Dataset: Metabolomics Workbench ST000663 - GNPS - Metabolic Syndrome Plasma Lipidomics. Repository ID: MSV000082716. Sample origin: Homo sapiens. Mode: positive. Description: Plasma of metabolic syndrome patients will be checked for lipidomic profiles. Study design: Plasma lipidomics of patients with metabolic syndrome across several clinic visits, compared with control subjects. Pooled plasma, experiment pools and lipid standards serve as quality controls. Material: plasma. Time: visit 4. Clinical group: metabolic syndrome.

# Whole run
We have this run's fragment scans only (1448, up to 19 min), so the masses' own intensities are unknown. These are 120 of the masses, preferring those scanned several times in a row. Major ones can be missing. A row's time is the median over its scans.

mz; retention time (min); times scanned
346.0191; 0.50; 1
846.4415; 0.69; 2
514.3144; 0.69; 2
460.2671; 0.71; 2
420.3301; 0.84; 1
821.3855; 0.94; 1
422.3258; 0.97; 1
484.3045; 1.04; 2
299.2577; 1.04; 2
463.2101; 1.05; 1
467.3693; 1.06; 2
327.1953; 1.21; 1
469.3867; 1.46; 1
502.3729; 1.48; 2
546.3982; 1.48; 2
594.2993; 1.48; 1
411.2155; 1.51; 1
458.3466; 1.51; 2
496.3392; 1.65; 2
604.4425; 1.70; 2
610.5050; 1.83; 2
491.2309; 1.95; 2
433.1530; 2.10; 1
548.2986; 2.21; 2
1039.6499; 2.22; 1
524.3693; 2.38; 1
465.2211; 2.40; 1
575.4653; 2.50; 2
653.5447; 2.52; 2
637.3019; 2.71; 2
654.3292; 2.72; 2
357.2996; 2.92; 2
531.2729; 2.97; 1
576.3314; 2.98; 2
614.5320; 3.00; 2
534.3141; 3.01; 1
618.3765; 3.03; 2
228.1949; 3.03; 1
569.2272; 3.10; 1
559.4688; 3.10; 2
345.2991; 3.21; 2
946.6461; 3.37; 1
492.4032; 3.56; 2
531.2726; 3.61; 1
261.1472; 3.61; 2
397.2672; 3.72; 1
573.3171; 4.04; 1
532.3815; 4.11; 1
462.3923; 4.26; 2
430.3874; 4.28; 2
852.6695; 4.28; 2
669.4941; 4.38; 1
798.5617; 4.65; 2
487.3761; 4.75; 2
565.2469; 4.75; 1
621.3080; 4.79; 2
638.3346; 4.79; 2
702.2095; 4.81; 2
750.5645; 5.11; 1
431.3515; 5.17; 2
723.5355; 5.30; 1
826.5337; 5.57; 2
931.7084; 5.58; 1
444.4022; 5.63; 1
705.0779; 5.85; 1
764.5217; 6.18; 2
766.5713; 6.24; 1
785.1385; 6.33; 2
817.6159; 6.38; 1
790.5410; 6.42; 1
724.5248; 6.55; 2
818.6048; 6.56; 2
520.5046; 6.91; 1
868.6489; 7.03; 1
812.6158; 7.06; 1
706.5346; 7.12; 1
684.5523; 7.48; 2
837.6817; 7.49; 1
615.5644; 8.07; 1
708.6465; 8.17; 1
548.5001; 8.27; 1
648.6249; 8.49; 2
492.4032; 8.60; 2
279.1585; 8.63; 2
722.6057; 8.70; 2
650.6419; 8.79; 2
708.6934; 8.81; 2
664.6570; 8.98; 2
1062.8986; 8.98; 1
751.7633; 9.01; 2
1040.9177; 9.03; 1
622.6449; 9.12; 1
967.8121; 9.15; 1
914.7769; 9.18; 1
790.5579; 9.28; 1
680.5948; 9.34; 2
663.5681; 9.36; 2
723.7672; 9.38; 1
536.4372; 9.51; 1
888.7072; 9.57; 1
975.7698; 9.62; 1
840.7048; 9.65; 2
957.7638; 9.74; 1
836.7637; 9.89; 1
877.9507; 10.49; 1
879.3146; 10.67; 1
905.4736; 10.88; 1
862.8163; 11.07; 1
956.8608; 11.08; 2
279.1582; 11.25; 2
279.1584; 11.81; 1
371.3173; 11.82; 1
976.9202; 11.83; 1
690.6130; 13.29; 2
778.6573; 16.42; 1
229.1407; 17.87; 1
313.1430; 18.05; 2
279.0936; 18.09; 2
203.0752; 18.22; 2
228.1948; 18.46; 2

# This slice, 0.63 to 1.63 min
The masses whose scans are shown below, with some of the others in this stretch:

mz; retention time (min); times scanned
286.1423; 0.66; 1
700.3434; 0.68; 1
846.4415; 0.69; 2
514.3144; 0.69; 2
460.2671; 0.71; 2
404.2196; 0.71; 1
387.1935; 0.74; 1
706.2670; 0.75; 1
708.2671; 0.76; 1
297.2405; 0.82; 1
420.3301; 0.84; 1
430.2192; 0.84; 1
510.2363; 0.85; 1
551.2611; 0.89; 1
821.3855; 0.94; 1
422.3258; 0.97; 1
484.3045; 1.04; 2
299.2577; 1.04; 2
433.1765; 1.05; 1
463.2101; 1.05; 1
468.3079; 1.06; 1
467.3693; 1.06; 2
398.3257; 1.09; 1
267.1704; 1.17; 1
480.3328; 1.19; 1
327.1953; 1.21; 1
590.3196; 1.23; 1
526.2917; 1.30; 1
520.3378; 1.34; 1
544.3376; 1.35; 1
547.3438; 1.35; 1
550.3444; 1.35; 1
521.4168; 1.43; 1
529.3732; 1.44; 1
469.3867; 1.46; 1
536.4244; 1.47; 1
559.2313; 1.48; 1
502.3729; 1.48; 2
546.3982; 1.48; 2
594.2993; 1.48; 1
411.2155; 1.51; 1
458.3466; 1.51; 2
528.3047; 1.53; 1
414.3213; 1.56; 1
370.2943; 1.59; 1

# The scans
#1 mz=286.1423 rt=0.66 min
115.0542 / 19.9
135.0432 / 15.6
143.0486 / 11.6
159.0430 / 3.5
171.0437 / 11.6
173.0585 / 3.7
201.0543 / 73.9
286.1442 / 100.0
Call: Piperine, C17H19NO3, [M+H]+, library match (level 2). SMILES O=C(C=CC=Cc1ccc2c(c1)OCO2)N1CCCCC1. Class: Alkaloids and derivatives.
Assigned peaks:
  286.1442 = C17H20NO3+ precursor
  201.0543 = C12H9O3+ from *C(=O)C=CC=Cc1ccc2c(c1)OCO2
  171.0437 = C11H7O2+
  143.0486 = C10H7O+
  135.0432 = C8H7O2+
  115.0542 = C9H7+

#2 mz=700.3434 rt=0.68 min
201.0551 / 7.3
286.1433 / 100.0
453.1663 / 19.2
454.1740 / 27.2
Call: Tentative formulas, best first: C34H55NO12P+ 0.35. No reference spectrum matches.

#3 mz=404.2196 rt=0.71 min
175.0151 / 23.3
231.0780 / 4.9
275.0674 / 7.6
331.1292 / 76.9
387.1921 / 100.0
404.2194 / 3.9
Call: Reads as metal adduct ion.

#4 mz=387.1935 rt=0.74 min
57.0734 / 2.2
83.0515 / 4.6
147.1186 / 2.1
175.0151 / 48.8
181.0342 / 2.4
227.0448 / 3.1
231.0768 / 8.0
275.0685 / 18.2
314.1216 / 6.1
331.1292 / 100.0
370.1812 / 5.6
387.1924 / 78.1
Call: Ion formula probably C19H32O6P+.
Assigned peaks:
  387.1924 = C19H32O6P+ precursor
  331.1292 = C15H24O6P+
  275.0685 = C11H16O6P+
  175.0151 = C6H8O4P+
Structure candidates for C19H31O6P [M+H]+, most likely first:
  CC(C)(C)c1ccc(OP2(=O)OCC(CO)(CO)CO2)c(C(C)(C)C)c1 (in silico) (18%)
  other (82%)

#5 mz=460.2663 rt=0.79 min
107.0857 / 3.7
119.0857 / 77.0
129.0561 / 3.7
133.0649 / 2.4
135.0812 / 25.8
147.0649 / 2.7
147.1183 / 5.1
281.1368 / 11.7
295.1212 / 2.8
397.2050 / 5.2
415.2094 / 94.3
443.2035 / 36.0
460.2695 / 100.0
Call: Ion formula probably C26H38NO6+.
Assigned peaks:
  460.2695 = C26H38NO6+ precursor
  415.2094 = C24H31O6+
  135.0812 = C9H11O+
  119.0857 = C9H11+

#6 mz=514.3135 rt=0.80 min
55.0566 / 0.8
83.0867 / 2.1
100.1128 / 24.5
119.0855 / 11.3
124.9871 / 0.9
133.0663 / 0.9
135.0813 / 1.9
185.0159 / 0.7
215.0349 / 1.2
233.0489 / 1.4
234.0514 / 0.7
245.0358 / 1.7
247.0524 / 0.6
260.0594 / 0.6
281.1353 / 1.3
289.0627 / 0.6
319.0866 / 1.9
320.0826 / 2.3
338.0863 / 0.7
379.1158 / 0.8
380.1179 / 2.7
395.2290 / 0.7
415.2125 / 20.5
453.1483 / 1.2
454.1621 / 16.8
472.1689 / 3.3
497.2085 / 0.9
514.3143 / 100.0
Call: By mass alone: 135.0813 C9H11O+, 119.0855 C9H11+, 100.1128 C6H14N+. No confident formula. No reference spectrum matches.

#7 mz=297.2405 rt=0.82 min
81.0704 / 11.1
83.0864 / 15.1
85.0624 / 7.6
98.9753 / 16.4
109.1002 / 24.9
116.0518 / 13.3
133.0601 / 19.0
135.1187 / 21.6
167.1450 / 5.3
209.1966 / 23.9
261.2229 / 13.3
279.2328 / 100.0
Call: Losses from the precursor: H2O to 279.2328. Tentative formulas, best first: C18H33O3+ 0.93. Top candidate: [M+H]+ of C18H32O3. Assuming C18H33O3+: assigned ions: 279.2328 C18H31O2+, 261.2229 C18H29O+, 83.0864 C6H11+, 81.0704 C6H9+. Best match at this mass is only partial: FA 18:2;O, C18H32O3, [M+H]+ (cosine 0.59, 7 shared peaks).

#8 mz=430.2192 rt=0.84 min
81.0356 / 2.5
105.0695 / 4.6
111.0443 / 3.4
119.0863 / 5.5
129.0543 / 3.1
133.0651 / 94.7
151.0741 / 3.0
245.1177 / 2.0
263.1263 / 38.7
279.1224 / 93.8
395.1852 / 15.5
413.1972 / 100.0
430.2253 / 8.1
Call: Ion formula probably C24H32NO6+. This ion alone may not settle the call.
Assigned peaks:
  430.2253 = C24H32NO6+ precursor
  413.1972 = C24H29O6+
  395.1852 = C24H27O5+
  279.1224 = C15H19O5+
  133.0651 = C9H9O+
  119.0863 = C9H11+
  105.0695 = C8H9+

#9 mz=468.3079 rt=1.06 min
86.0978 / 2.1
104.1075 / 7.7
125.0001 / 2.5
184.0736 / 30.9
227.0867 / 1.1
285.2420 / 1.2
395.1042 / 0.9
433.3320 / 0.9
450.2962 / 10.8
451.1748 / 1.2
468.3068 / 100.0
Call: LPC 14:0, C22H46NO7P, [M+H]+; lysophosphatidylcholine by its class-specific fragments.
Assigned peaks:
  468.3068 = C22H47NO7P+ precursor
  450.2962 = C22H45NO6P+
  184.0736 = C5H15NO4P+
  125.0001 = C2H6O4P+
  104.1075 = C5H14NO+

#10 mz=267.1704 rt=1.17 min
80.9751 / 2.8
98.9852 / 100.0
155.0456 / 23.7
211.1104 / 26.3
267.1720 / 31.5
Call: [M+H]+ of C12H27O4P: Tributyl phosphate, CCCCOP(=O)(OCCCC)OCCCC. Class: Organic phosphoric acids and derivatives.
Assigned peaks:
  267.1720 = C12H28O4P+ precursor
  211.1104 = C8H20O4P+ from *OP(=O)(OCCCC)OCCCC
  98.9852 = H4O4P+
Structure candidates for C12H27O4P [M+H]+, most likely first:
  Tributyl phosphate, CCCCOP(=O)(OCCCC)OCCCC (92%)
  other (8%)

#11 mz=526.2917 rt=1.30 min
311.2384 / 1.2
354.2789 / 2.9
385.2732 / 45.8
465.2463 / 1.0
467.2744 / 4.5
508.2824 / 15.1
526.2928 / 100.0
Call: Fragments are those of a lysophosphatidylethanolamine. Mass fits LPE 22:6, C27H44NO7P, as [M+H]+.
Assigned peaks:
  526.2928 = C27H45NO7P+ precursor
  508.2824 = C27H43NO6P+
  385.2732 = C25H37O3+

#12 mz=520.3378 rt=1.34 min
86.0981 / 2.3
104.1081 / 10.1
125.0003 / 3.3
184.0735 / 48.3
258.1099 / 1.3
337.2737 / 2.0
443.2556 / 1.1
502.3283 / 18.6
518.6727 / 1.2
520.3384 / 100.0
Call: Fragments are those of a lysophosphatidylcholine. Mass fits LPC 18:2, C26H50NO7P, as [M+H]+. The chain is known only by its carbons and double bonds.
Assigned peaks:
  520.3384 = C26H51NO7P+ precursor
  502.3283 = C26H49NO6P+
  337.2737 = C21H37O3+
  184.0735 = C5H15NO4P+
  125.0003 = C2H6O4P+
  104.1081 = C5H14NO+

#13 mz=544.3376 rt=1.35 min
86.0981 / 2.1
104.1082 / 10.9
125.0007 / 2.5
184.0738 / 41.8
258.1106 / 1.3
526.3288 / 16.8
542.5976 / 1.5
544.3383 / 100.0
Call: lysophosphatidylcholine; LPC 20:4; C28H50NO7P; [M+H]+. Double-bond position and branching are not determined.
Assigned peaks:
  544.3383 = C28H51NO7P+ precursor
  526.3288 = C28H49NO6P+
  184.0738 = C5H15NO4P+
  125.0007 = C2H6O4P+

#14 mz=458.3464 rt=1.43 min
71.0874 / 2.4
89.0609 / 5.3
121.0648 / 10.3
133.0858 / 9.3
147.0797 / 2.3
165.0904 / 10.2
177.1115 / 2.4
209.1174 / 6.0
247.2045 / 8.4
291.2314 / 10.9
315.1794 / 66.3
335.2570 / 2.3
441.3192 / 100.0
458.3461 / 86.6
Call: Ion C25H48NO6+, likely [M+NH4]+ of C25H44O6; structure open. Class: Benzene and substituted derivatives.
Assigned peaks:
  458.3461 = C25H48NO6+ precursor
  441.3192 = C25H45O6+
  315.1794 = C16H27O6+
  247.2045 = C17H27O+
  209.1174 = C12H17O3+
  165.0904 = C10H13O2+
  121.0648 = C8H9O+
Structure candidates for C25H44O6 [M+NH4]+, most likely first:
  CCCCCCC(C)(C)c1ccc(OCCOCCOCCOCCOCCO)cc1 (50%)
  CCCCCCCCCc1ccc(OCCOCCOCCOCCOCCO)cc1 (6%)
  CCC(C)CCC(CC)c1ccc(OCCOCCOCCOCCOCCO)cc1 (4%)
  CCCCCC(C)(CC)c1ccc(OCCOCCOCCOCCOCCO)cc1 (4%)
  other (36%)

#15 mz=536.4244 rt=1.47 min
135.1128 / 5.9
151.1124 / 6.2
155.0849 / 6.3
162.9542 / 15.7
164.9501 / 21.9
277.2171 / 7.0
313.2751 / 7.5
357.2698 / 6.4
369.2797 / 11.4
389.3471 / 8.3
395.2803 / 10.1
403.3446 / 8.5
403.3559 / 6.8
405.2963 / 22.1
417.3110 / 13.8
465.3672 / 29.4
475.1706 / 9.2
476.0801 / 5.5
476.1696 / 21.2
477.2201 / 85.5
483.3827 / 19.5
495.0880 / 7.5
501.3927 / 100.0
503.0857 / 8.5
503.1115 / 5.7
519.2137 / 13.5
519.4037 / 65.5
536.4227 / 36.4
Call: By mass alone: 151.1124 C10H15O+, 135.1128 C5H15N2O2+. No confident formula. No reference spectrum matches.

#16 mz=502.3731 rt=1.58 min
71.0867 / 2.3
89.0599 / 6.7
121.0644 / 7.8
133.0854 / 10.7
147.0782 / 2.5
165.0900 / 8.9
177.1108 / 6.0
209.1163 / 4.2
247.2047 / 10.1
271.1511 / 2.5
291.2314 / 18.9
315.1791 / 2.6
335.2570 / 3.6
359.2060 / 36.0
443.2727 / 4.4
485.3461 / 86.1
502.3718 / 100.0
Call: Ion C27H52NO7+, likely [M+NH4]+ of C27H48O7; structure open. Class: Benzene and substituted derivatives.
Assigned peaks:
  502.3718 = C27H52NO7+ precursor
  485.3461 = C27H49O7+
  359.2060 = C18H31O7+
  247.2047 = C17H27O+
  209.1163 = C12H17O3+
  121.0644 = C8H9O+
Structure candidates for C27H48O7 [M+NH4]+, most likely first:
  CCCCCCC(C)(C)c1ccc(OCCOCCOCCOCCOCCOCCO)cc1 (13%)
  CCCCCCCCCc1ccc(OCCOCCOCCOCCOCCOCCO)cc1 (12%)
  other (75%)

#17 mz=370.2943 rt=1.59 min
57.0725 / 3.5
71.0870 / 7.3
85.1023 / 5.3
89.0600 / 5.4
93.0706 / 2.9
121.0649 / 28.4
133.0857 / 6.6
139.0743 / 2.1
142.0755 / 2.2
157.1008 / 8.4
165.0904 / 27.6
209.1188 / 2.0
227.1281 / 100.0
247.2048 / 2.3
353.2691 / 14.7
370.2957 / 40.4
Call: Ion C21H40NO4+, likely [M+NH4]+ of C21H36O4; structure open.
Assigned peaks:
  370.2957 = C21H40NO4+ precursor
  353.2691 = C21H37O4+
  227.1281 = C12H19O4+
  165.0904 = C10H13O2+
  157.1008 = C12H13+
  121.0649 = C8H9O+
  85.1023 = C6H13+
Structure candidates for C21H36O4 [M+NH4]+, most likely first:
  CCCCCCC(C)(C)c1ccc(OCCOCCOCCO)cc1 (38%)
  other (62%)

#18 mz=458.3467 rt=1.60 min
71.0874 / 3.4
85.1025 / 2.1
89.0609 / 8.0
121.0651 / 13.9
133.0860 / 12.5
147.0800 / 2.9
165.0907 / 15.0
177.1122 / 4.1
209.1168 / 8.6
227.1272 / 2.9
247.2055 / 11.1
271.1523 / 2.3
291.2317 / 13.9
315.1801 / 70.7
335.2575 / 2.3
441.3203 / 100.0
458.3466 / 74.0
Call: Ion C25H48NO6+, likely [M+NH4]+ of C25H44O6; structure open. Class: Benzene and substituted derivatives.
Assigned peaks:
  458.3466 = C25H48NO6+ precursor
  441.3203 = C25H45O6+
  315.1801 = C16H27O6+
  247.2055 = C17H27O+
  209.1168 = C12H17O3+
  165.0907 = C10H13O2+
  121.0651 = C8H9O+
Structure candidates for C25H44O6 [M+NH4]+, most likely first:
  CCCCCCC(C)(C)c1ccc(OCCOCCOCCOCCOCCO)cc1 (50%)
  CCCCCCCCCc1ccc(OCCOCCOCCOCCOCCO)cc1 (6%)
  CCC(C)CCC(CC)c1ccc(OCCOCCOCCOCCOCCO)cc1 (4%)
  CCCCCC(C)(CC)c1ccc(OCCOCCOCCOCCOCCO)cc1 (4%)
  other (36%)

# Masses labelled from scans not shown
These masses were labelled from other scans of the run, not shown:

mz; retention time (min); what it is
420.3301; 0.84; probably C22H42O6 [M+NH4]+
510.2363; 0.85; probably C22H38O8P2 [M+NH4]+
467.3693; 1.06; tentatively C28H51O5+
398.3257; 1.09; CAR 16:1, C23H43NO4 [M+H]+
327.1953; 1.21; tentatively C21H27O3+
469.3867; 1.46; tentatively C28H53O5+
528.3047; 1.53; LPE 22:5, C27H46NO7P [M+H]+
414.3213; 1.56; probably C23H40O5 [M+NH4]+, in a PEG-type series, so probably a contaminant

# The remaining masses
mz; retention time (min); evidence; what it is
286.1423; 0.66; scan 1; putatively Piperine, C17H19NO3 [M+H]+
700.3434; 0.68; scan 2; unknown
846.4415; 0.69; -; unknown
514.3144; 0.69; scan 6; unknown
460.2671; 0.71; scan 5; tentatively C26H38NO6+
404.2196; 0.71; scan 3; probably a metal adduct ion
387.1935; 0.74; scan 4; tentatively C19H32O6P+
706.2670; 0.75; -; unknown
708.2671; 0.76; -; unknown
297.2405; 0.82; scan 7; unknown
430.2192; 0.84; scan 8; tentatively C24H32NO6+
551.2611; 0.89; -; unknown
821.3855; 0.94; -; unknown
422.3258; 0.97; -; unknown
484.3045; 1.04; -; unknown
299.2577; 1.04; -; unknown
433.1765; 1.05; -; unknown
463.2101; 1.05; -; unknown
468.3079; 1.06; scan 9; LPC 14:0, C22H46NO7P [M+H]+
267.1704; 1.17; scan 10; Tributyl phosphate, C12H27O4P [M+H]+, usually a lab contaminant
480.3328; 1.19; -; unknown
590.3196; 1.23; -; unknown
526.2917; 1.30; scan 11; LPE 22:6, C27H44NO7P [M+H]+
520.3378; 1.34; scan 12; LPC 18:2, C26H50NO7P [M+H]+
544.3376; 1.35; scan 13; LPC 20:4, C28H50NO7P [M+H]+
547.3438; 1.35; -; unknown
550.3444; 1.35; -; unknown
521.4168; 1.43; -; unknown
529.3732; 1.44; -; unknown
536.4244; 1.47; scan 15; unknown
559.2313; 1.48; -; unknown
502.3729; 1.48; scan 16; probably C27H48O7 [M+NH4]+, in a PEG-type series, so probably a contaminant
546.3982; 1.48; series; probably a PEG-type polymer or detergent, in a series with steps of C2H4O
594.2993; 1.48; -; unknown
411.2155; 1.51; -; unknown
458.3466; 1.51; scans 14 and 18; probably C25H44O6 [M+NH4]+, in a PEG-type series, so probably a contaminant
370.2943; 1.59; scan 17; probably C21H36O4 [M+NH4]+, in a PEG-type series, so probably a contaminant